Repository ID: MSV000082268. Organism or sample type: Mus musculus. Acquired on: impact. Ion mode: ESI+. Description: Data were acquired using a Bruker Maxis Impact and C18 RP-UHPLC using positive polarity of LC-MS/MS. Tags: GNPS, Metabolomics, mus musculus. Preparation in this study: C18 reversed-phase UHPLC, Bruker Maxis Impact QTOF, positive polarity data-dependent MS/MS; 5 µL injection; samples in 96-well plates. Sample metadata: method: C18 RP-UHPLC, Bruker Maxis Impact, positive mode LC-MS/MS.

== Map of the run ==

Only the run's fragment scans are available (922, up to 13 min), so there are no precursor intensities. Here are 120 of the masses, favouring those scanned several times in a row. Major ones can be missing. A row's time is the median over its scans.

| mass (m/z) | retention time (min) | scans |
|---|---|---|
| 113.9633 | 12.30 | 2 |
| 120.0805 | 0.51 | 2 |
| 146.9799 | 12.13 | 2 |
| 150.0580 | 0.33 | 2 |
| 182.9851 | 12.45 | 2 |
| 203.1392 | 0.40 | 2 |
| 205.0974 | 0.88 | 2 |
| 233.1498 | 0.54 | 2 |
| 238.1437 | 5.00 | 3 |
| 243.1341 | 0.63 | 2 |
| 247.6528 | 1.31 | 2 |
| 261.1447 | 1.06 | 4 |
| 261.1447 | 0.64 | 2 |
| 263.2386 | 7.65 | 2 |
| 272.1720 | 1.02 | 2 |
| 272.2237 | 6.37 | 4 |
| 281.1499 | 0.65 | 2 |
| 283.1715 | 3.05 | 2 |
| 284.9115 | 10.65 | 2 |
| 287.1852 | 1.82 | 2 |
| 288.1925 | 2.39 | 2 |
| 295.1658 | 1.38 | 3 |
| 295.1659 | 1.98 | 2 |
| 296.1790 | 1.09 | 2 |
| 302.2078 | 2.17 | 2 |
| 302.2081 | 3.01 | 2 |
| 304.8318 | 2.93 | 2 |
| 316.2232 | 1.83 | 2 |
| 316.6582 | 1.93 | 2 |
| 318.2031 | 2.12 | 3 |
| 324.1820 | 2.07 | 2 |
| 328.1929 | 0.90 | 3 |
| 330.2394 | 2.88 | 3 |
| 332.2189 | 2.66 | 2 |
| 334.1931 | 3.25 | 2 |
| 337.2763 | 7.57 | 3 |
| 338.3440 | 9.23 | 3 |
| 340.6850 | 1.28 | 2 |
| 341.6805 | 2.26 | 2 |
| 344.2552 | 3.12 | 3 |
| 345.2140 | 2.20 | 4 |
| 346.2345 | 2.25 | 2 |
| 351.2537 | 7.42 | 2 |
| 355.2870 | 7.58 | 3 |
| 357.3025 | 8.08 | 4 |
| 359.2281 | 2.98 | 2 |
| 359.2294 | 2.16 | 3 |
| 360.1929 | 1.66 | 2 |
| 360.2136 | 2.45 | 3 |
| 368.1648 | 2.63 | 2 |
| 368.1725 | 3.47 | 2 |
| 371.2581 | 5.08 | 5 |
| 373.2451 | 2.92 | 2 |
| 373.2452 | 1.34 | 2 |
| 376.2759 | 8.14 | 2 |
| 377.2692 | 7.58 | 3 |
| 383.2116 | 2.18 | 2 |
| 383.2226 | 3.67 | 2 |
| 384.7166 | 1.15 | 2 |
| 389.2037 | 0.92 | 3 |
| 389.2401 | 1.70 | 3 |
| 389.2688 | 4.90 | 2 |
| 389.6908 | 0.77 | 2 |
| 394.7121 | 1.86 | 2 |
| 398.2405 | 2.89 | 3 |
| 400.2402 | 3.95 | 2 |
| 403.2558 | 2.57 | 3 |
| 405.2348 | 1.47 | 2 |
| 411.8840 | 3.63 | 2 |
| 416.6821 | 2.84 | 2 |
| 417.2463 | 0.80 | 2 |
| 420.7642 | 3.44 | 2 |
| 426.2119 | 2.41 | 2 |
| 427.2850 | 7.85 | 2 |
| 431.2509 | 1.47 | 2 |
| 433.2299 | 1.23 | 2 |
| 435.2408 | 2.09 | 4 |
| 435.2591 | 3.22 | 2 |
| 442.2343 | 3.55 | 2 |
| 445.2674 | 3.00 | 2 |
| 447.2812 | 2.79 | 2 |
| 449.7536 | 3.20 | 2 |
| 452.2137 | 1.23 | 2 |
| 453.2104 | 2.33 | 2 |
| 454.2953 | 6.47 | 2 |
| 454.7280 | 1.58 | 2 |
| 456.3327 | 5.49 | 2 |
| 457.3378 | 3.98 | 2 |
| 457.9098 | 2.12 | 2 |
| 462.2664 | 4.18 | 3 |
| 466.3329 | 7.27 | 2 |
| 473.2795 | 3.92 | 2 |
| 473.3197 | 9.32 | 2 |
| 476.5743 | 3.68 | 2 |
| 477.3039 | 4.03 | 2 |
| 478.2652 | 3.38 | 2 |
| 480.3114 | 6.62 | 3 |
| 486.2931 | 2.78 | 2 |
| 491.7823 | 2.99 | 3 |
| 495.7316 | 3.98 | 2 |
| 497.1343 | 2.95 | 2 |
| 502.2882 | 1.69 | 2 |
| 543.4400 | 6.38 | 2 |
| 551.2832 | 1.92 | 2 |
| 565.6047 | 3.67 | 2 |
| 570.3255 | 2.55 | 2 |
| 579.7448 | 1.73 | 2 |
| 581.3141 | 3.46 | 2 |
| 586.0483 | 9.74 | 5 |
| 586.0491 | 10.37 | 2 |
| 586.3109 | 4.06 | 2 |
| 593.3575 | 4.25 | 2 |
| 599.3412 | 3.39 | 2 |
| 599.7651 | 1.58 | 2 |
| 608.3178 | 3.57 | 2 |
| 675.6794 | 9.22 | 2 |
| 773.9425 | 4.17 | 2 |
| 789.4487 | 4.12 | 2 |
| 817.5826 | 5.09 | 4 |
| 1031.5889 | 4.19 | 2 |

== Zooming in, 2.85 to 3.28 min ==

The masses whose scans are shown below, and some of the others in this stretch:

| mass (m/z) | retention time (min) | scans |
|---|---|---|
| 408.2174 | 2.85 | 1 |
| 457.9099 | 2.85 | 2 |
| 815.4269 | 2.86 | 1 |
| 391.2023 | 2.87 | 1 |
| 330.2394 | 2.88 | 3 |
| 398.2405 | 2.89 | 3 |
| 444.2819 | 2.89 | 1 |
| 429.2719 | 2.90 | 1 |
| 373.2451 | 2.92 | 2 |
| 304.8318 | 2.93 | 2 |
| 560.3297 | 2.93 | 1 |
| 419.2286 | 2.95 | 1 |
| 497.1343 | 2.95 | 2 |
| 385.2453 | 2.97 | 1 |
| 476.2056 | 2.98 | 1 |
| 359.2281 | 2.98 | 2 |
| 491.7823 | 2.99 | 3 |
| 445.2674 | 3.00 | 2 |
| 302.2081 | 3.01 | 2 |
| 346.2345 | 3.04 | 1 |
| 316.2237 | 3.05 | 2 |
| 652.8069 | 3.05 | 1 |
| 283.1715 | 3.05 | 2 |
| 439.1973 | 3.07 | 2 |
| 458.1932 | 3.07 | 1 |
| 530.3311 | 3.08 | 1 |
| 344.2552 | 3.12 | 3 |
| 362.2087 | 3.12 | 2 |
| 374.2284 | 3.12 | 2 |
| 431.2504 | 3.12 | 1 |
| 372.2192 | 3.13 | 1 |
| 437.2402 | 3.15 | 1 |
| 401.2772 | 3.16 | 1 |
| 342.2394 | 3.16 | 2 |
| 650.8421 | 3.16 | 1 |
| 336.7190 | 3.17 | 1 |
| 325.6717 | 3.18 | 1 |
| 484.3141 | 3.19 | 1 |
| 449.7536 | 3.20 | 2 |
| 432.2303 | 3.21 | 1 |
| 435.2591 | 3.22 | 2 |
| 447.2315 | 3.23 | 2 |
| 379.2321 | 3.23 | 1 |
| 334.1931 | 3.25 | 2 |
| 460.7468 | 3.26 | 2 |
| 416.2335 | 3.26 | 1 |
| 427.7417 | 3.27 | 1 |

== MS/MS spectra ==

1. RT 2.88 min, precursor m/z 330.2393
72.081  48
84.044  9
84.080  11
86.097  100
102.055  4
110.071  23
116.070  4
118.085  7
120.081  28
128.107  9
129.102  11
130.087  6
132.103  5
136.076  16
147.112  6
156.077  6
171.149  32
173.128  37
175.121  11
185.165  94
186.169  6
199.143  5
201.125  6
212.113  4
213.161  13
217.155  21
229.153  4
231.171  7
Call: Ion C16H32N3O4+, likely [M+H]+ of C16H31N3O4; structure open.
Peak assignments: 72.081 = C4H10N+; 84.044 = C4H6NO+; 84.080 = C5H10N+; 86.097 = C5H12N+; 102.055 = C4H8NO2+; 110.071 = C5H8N3+; 116.070 = C5H10NO2+; 118.085 = C5H12NO2+; 128.107 = C7H14NO+; 132.103 = C6H14NO2+ (loss of C10H18N2O2); 156.077 = C6H10N3O2+ (loss of C10H22O2); 171.149 = C9H19N2O+ (loss of C7H13NO3); 173.128 = C8H17N2O2+ (loss of C8H15NO2); 185.165 = C10H21N2O+ (loss of C6H11NO3); 199.143 = C10H19N2O2+ (loss of C6H13NO2); 201.125 = C9H17N2O3+ (loss of C7H15NO); 213.161 = C11H21N2O2+ (loss of C5H11NO2); 217.155 = C10H21N2O3+ (loss of C6H11NO); 229.153 = C11H21N2O3+ (loss of C5H11NO); 231.171 = C11H23N2O3+ (loss of C5H9NO)

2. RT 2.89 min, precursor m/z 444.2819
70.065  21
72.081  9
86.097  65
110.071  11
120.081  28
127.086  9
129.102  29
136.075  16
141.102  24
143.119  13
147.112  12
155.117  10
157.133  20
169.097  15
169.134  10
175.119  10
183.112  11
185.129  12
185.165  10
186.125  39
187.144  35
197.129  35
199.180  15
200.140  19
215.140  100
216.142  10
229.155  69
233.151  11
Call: Ion C20H38N5O6+, likely [M+H]+ of C20H37N5O6; structure open. This scan alone may not settle the call.
Peak assignments: 70.065 = C4H8N+; 72.081 = C4H10N+; 86.097 = C5H12N+; 110.071 = C5H8N3+; 127.086 = C6H11N2O+; 141.102 = C7H13N2O+; 143.119 = C7H15N2O+; 155.117 = C8H15N2O+; 157.133 = C8H17N2O+; 169.097 = C8H13N2O2+; 169.134 = C9H17N2O+; 183.112 = C9H15N2O2+; 185.129 = C9H17N2O2+; 185.165 = C10H21N2O+; 186.125 = C8H16N3O2+; 187.144 = C9H19N2O2+; 197.129 = C10H17N2O2+; 199.180 = C11H23N2O+; 200.140 = C9H18N3O2+; 215.140 = C10H19N2O3+; 229.155 = C11H21N2O3+

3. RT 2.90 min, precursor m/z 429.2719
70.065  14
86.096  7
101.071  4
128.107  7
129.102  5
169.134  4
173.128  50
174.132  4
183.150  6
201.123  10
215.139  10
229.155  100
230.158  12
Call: Ion C20H37N4O6+, likely [M+H]+ of C20H36N4O6; structure open.
Ranked candidates for C20H36N4O6 [M+H]+: 0.07 CCC(C)C(NC(=O)C1CCCN1C(=O)C(NC(=O)C(N)C(C)O)C(C)C)C(=O)O (in silico); 0.06 CC(C)CC(NC(=O)C1CCCN1C(=O)C(NC(=O)C(N)C(C)O)C(C)C)C(=O)O (in silico); 0.87 not listed
Peak assignments: 70.065 = C4H8N+; 86.096 = C5H12N+; 101.071 = C4H9N2O+; 128.107 = C7H14NO+; 169.134 = C9H17N2O+; 173.128 = C8H17N2O2+; 183.150 = C10H19N2O+; 201.123 = C9H17N2O3+; 215.139 = C10H19N2O3+; 229.155 = C11H21N2O3+

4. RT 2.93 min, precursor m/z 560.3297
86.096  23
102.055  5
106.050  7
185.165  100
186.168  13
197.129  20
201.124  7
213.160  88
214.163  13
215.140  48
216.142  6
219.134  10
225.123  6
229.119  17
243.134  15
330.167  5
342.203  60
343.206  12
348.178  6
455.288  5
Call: [M+H]+ of C25H45N5O9; a weak lead is CCC(C)C(NC(=O)C(NC(=O)C(CC(C)C)NC(=O)C(N)CCC(=O)O)C(C)C)C(=O)NC(CO)C(=O)O or something close to it.
Peak assignments: 86.096 = C5H12N+; 102.055 = C4H8NO2+; 106.050 = C3H8NO3+; 185.165 = C10H21N2O+; 197.129 = C10H17N2O2+; 201.124 = C9H17N2O3+; 213.160 = C11H21N2O2+; 215.140 = C10H19N2O3+; 219.134 = C9H19N2O4+; 225.123 = C11H17N2O3+; 229.119 = C10H17N2O4+; 243.134 = C11H19N2O4+; 330.167 = C14H24N3O6+; 342.203 = C16H28N3O5+; 348.178 = C14H26N3O7+; 455.288 = C22H39N4O6+ (loss of C3H7NO3)

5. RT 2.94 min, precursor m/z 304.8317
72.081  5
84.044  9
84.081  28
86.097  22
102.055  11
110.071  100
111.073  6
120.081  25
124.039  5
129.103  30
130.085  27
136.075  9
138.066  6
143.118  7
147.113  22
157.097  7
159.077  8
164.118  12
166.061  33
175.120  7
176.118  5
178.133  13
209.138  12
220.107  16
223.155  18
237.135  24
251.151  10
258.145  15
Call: Fragments with one fitting formula: 102.055 C4H8NO2+, 86.097 C5H12N+, 84.081 C5H10N+, 72.081 C4H10N+.

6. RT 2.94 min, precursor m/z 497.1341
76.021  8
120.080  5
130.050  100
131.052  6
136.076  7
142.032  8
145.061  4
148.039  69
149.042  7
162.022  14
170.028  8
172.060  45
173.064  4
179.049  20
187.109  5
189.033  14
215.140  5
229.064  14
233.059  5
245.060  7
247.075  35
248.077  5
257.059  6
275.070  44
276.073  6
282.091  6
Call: Ion C20H25N4O9S+, likely [M+H]+ of C20H24N4O9S; structure open.
Ranked candidates for C20H24N4O9S [M+H]+: 0.10 CC(=O)NC(CCC(=O)NC(CSC(=O)c1ccccc1NC=O)C(=O)NCC(=O)O)C(=O)O (in silico); 0.90 not listed
Peak assignments: 76.021 = C2H6NS+; 130.050 = C5H8NO3+; 142.032 = C6H8NOS+; 145.061 = C5H9N2O3+; 148.039 = C8H6NO2+; 162.022 = C5H8NO3S+; 172.060 = C7H10NO4+; 187.109 = C8H15N2O3+; 215.140 = C10H19N2O3+

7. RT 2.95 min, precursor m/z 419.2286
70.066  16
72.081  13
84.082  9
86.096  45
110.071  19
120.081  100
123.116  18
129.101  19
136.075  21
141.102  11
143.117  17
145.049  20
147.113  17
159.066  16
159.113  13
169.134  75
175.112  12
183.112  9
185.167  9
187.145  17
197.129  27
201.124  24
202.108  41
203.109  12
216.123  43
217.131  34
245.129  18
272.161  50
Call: Ion C21H31N4O5+, likely [M+H]+ of C21H30N4O5; structure open.
Ranked candidates for C21H30N4O5 [M+H]+: 0.13 CC(C)C(NC(=O)C1CCCN1C(=O)C(N)Cc1ccccc1)C(=O)NCC(=O)O (in silico); 0.03 CC(C)C(NC(=O)CNC(=O)C1CCCN1C(=O)C(N)Cc1ccccc1)C(=O)O (in silico); 0.84 not listed
Peak assignments: 70.066 = C4H8N+; 72.081 = C4H10N+; 84.082 = C5H10N+; 86.096 = C5H12N+; 110.071 = C5H8N3+; 123.116 = C9H15+; 141.102 = C7H13N2O+; 143.117 = C7H15N2O+; 159.113 = C7H15N2O2+; 169.134 = C9H17N2O+; 183.112 = C9H15N2O2+; 187.145 = C9H19N2O2+; 197.129 = C10H17N2O2+; 201.124 = C9H17N2O3+; 202.108 = C9H16NO4+; 216.123 = C10H18NO4+; 245.129 = C14H17N2O2+ (loss of C7H14N2O3)

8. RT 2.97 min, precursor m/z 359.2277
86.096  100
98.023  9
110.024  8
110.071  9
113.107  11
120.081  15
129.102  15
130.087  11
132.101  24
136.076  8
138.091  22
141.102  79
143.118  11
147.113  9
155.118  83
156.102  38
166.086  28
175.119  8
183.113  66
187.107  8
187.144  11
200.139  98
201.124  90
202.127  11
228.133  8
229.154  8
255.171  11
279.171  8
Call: [M+H]+ of C16H30N4O5; a weak lead is Asn-Ile-Leu, CCC(C)C(NC(=O)C(N)CC(N)=O)C(=O)NC(CC(C)C)C(=O)O or something close to it.
Peak assignments: 86.096 = C5H12N+; 98.023 = C4H4NO2+; 110.024 = C5H4NO2+; 110.071 = C5H8N3+; 113.107 = C6H13N2+; 132.101 = C6H14NO2+; 138.091 = C8H12NO+; 141.102 = C7H13N2O+; 143.118 = C7H15N2O+; 155.118 = C8H15N2O+; 156.102 = C8H14NO2+; 166.086 = C9H12NO2+ (loss of C7H19N3O3); 183.113 = C9H15N2O2+ (loss of C7H16N2O3); 187.107 = C8H15N2O3+ (loss of C8H16N2O2); 187.144 = C9H19N2O2+ (loss of C7H12N2O3); 200.139 = C9H18N3O2+ (loss of C7H13NO3); 201.124 = C9H17N2O3+ (loss of C7H14N2O2); 228.133 = C10H18N3O3+ (loss of C6H13NO2); 229.154 = C11H21N2O3+ (loss of C5H10N2O2); 255.171 = C13H23N2O3+ (loss of C3H8N2O2); 279.171 = C15H23N2O3+

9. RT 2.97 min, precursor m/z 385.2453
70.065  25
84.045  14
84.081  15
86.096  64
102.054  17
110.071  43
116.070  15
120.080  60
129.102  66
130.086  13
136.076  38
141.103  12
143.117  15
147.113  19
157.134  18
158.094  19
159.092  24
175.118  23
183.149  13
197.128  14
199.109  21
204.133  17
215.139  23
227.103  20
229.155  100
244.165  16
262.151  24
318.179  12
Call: Best ion formula, uncertain: C18H33N4O5+.
Peak assignments: 70.065 = C4H8N+; 84.045 = C4H6NO+; 84.081 = C5H10N+; 86.096 = C5H12N+; 102.054 = C4H8NO2+; 110.071 = C5H8N3+; 116.070 = C5H10NO2+; 141.103 = C7H13N2O+; 143.117 = C7H15N2O+; 157.134 = C8H17N2O+; 159.092 = C10H11N2+; 183.149 = C10H19N2O+; 197.128 = C10H17N2O2+ (loss of C8H16N2O3); 199.109 = C9H15N2O3+ (loss of C9H18N2O2); 204.133 = C8H18N3O3+ (loss of C10H15NO2); 215.139 = C10H19N2O3+ (loss of C8H14N2O2); 227.103 = C10H15N2O4+ (loss of C8H18N2O); 229.155 = C11H21N2O3+ (loss of C7H12N2O2); 244.165 = C11H22N3O3+ (loss of C7H11NO2); 318.179 = C17H24N3O3+

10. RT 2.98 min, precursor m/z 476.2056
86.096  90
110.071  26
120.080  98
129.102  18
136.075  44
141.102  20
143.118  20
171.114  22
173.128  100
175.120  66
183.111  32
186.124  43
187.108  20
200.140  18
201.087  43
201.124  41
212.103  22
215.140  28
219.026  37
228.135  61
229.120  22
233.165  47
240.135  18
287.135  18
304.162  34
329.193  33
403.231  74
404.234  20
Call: Best ion formula, uncertain: C23H30N3O8+. This ion alone may not settle the call.
Peak assignments: 86.096 = C5H12N+; 110.071 = C5H8N3+; 141.102 = C7H13N2O+; 143.118 = C7H15N2O+; 171.114 = C8H15N2O2+; 173.128 = C8H17N2O2+; 183.111 = C9H15N2O2+; 186.124 = C8H16N3O2+; 187.108 = C8H15N2O3+; 200.140 = C9H18N3O2+; 201.087 = C8H13N2O4+; 201.124 = C9H17N2O3+; 212.103 = C9H14N3O3+; 215.140 = C10H19N2O3+; 228.135 = C10H18N3O3+; 233.165 = C14H21N2O+; 240.135 = C11H18N3O3+

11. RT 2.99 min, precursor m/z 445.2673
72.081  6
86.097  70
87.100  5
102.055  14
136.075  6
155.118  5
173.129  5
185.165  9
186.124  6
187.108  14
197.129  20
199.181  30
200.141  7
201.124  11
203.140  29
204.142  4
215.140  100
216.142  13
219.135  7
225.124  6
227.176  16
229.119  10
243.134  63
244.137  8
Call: Ion C20H37N4O7+, likely [M+H]+ of C20H36N4O7; structure open.
Peak assignments: 72.081 = C4H10N+; 86.097 = C5H12N+; 102.055 = C4H8NO2+; 155.118 = C8H15N2O+; 173.129 = C8H17N2O2+; 185.165 = C10H21N2O+; 186.124 = C8H16N3O2+; 187.108 = C8H15N2O3+; 197.129 = C10H17N2O2+; 199.181 = C11H23N2O+; 201.124 = C9H17N2O3+; 203.140 = C9H19N2O3+; 215.140 = C10H19N2O3+; 219.135 = C9H19N2O4+; 225.124 = C11H17N2O3+; 227.176 = C12H23N2O2+; 229.119 = C10H17N2O4+; 243.134 = C11H19N2O4+

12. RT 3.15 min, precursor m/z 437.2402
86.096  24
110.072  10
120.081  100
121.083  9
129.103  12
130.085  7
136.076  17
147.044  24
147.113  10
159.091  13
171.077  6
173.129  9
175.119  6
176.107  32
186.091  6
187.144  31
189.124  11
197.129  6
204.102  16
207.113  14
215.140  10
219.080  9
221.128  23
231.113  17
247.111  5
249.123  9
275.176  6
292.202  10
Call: Ion C21H33N4O6+, likely [M+H]+ of C21H32N4O6; structure open.
Peak assignments: 86.096 = C5H12N+; 110.072 = C5H8N3+; 147.044 = C9H7O2+; 159.091 = C10H11N2+; 171.077 = C7H11N2O3+; 173.129 = C8H17N2O2+; 176.107 = C11H14NO+; 186.091 = C12H12NO+; 187.144 = C9H19N2O2+; 189.124 = C8H17N2O3+; 197.129 = C10H17N2O2+; 204.102 = C12H14NO2+; 207.113 = C11H15N2O2+; 219.080 = C16H11O+; 221.128 = C12H17N2O2+; 231.113 = C13H15N2O2+; 247.111 = C18H15O+; 249.123 = C13H17N2O3+ (loss of C8H16N2O3); 275.176 = C16H23N2O2+ (loss of C5H10N2O4); 292.202 = C16H26N3O2+ (loss of C5H7NO4)

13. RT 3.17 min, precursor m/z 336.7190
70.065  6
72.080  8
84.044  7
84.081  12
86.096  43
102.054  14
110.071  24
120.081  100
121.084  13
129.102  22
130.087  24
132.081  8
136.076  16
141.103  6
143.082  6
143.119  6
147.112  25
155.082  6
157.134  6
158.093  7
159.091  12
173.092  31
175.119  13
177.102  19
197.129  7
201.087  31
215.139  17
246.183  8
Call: Fragments with one fitting formula: 102.054 C4H8NO2+, 86.096 C5H12N+, 84.081 C5H10N+, 72.080 C4H10N+, 70.065 C4H8N+.

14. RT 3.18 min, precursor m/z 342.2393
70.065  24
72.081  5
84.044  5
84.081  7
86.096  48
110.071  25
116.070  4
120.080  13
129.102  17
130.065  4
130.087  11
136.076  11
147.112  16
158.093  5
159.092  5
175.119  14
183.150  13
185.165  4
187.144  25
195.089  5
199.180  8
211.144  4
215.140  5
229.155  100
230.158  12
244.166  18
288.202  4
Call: [M+H]+ of C17H31N3O4; a weak lead is Leu-Pro-Ile, CCC(C)C(NC(=O)C1CCCN1C(=O)C(N)CC(C)C)C(=O)O or something close to it.
Peak assignments: 70.065 = C4H8N+; 72.081 = C4H10N+; 84.044 = C4H6NO+; 84.081 = C5H10N+; 86.096 = C5H12N+; 110.071 = C5H8N3+; 116.070 = C5H10NO2+; 130.065 = C9H8N+; 158.093 = C6H12N3O2+ (loss of C11H20O2); 159.092 = C10H11N2+; 183.150 = C10H19N2O+ (loss of C7H13NO3); 185.165 = C10H21N2O+ (loss of C7H11NO3); 187.144 = C9H19N2O2+ (loss of C8H13NO2); 199.180 = C11H23N2O+ (loss of C6H9NO3); 211.144 = C11H19N2O2+ (loss of C6H13NO2); 215.140 = C10H19N2O3+ (loss of C7H13NO); 229.155 = C11H21N2O3+ (loss of C6H11NO); 244.166 = C11H22N3O3+ (loss of C6H10O)

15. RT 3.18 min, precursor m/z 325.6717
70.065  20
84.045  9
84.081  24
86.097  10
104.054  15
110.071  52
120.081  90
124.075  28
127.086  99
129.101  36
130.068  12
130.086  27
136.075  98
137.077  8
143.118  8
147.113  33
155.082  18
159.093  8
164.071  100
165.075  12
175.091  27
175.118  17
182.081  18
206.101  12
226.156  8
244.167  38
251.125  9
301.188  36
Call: Fragments with one fitting formula: 86.097 C5H12N+, 84.081 C5H10N+, 84.045 C4H6NO+, 70.065 C4H8N+.

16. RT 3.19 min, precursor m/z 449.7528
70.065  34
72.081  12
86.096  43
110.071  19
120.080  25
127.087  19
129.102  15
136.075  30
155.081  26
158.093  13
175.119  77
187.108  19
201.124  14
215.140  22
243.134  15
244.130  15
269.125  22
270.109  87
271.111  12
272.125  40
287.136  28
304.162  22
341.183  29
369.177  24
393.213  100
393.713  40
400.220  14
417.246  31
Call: Fragments with one fitting formula: 86.096 C5H12N+, 72.081 C4H10N+, 70.065 C4H8N+.

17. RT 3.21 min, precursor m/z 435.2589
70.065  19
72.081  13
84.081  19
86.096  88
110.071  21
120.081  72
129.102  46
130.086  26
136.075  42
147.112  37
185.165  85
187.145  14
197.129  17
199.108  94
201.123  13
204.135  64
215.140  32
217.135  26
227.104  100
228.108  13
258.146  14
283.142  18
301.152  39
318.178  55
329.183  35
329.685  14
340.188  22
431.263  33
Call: Fragments with one fitting formula: 86.096 C5H12N+, 84.081 C5H10N+, 72.081 C4H10N+, 70.065 C4H8N+.

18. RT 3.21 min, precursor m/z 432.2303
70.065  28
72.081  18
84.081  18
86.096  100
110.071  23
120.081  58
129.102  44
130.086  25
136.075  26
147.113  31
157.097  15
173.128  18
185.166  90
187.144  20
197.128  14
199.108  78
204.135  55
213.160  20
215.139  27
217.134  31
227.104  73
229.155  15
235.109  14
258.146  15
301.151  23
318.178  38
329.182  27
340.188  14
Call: Fragments with one fitting formula: 86.096 C5H12N+, 84.081 C5H10N+, 72.081 C4H10N+, 70.065 C4H8N+. Ranked ion formulas (unconfirmed): C26H30N3O3+, score 0.17.

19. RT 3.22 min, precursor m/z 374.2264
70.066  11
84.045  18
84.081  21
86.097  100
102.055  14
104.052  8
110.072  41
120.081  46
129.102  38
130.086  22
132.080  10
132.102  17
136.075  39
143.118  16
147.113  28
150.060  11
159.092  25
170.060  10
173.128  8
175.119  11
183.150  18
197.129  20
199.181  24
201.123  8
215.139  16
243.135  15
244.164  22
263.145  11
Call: Best ion formula, uncertain: C17H32N3O6+.
Peak assignments: 70.066 = C4H8N+; 84.045 = C4H6NO+; 84.081 = C5H10N+; 86.097 = C5H12N+; 102.055 = C4H8NO2+; 110.072 = C5H8N3+; 132.080 = C9H10N+; 132.102 = C6H14NO2+; 143.118 = C7H15N2O+; 159.092 = C10H11N2+; 170.060 = C11H8NO+; 173.128 = C8H17N2O2+; 183.150 = C10H19N2O+ (loss of C7H13NO5); 197.129 = C10H17N2O2+ (loss of C7H15NO4); 199.181 = C11H23N2O+ (loss of C6H9NO5); 201.123 = C9H17N2O3+ (loss of C8H15NO3); 215.139 = C10H19N2O3+ (loss of C7H13NO3); 243.135 = C11H19N2O4+ (loss of C6H13NO2); 244.164 = C11H22N3O3+ (loss of C6H10O3)

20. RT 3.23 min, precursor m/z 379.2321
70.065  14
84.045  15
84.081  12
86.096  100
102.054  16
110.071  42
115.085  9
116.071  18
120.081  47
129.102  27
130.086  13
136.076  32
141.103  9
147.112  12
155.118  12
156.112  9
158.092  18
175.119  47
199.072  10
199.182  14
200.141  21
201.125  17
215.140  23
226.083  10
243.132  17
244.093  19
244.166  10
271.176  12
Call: Fragments with one fitting formula: 116.071 C5H10NO2+, 115.085 C5H11N2O+, 102.054 C4H8NO2+, 86.096 C5H12N+, 84.081 C5H10N+, 84.045 C4H6NO+, 70.065 C4H8N+.

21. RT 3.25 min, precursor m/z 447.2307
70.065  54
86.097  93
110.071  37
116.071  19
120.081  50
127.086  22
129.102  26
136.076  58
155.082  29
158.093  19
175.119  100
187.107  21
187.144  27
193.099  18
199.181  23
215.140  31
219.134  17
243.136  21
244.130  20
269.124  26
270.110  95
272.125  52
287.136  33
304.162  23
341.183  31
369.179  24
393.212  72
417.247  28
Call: Best ion formula, uncertain: C25H32N2NaO4+. This ion alone may not settle the call.
Peak assignments: 70.065 = C4H8N+; 86.097 = C5H12N+; 116.071 = C5H10NO2+; 127.086 = C6H11N2O+; 158.093 = C9H13NNa+; 199.181 = C11H23N2O+; 244.130 = C13H19NNaO2+; 269.124 = C14H18N2NaO2+ (loss of C11H14O2); 369.179 = C19H26N2NaO4+ (loss of C6H6); 393.212 = C22H30N2NaO3+ (loss of C3H2O)

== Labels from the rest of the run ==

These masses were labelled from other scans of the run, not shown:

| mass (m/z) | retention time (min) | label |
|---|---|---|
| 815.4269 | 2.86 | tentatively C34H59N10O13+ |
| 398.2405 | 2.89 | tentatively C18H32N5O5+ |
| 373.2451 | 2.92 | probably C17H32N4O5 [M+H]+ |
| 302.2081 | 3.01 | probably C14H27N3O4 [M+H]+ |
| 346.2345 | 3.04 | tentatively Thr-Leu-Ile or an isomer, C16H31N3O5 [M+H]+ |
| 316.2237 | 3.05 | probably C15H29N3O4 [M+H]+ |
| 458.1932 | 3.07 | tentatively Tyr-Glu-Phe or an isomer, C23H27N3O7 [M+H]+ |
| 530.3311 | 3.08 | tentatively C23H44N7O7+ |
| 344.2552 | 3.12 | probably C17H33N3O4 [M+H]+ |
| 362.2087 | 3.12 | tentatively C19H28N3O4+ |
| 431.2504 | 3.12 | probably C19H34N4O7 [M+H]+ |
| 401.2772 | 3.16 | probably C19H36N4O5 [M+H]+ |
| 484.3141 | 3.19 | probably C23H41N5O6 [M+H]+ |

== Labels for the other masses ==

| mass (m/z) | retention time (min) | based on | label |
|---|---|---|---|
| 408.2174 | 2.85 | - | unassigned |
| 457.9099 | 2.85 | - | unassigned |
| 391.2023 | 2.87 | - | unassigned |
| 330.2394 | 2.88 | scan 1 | probably C16H31N3O4 [M+H]+ |
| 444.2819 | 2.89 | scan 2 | probably C20H37N5O6 [M+H]+ |
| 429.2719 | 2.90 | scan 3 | probably C20H36N4O6 [M+H]+ |
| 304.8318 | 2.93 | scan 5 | unassigned |
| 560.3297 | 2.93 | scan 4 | tentatively CCC(C)C(NC(=O)C(NC(=O)C(CC(C)C)NC(=O)C(N)CCC(=O)O)C(C)C)C(=O)NC(CO)C(=O)O or an isomer, C25H45N5O9 [M+H]+ |
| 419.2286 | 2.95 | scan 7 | probably C21H30N4O5 [M+H]+ |
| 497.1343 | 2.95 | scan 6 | probably C20H24N4O9S [M+H]+ |
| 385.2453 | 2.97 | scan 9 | tentatively C18H33N4O5+ |
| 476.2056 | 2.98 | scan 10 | tentatively C23H30N3O8+ |
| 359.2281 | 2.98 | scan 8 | tentatively Asn-Ile-Leu or an isomer, C16H30N4O5 [M+H]+ |
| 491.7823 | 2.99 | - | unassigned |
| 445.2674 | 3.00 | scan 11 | probably C20H36N4O7 [M+H]+ |
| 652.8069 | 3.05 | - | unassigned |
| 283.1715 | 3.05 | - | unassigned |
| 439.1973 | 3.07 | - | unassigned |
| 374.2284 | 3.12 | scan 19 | tentatively C17H32N3O6+ |
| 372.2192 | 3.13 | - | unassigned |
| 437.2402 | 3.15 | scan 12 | probably C21H32N4O6 [M+H]+ |
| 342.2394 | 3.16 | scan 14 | tentatively Leu-Pro-Ile or an isomer, C17H31N3O4 [M+H]+ |
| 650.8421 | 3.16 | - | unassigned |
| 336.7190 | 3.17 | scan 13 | unassigned |
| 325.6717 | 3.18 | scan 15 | unassigned |
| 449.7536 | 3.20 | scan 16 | unassigned |
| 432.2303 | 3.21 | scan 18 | unassigned |
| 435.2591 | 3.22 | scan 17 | unassigned |
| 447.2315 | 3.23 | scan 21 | tentatively C25H32N2NaO4+ |
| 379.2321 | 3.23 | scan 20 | unassigned |
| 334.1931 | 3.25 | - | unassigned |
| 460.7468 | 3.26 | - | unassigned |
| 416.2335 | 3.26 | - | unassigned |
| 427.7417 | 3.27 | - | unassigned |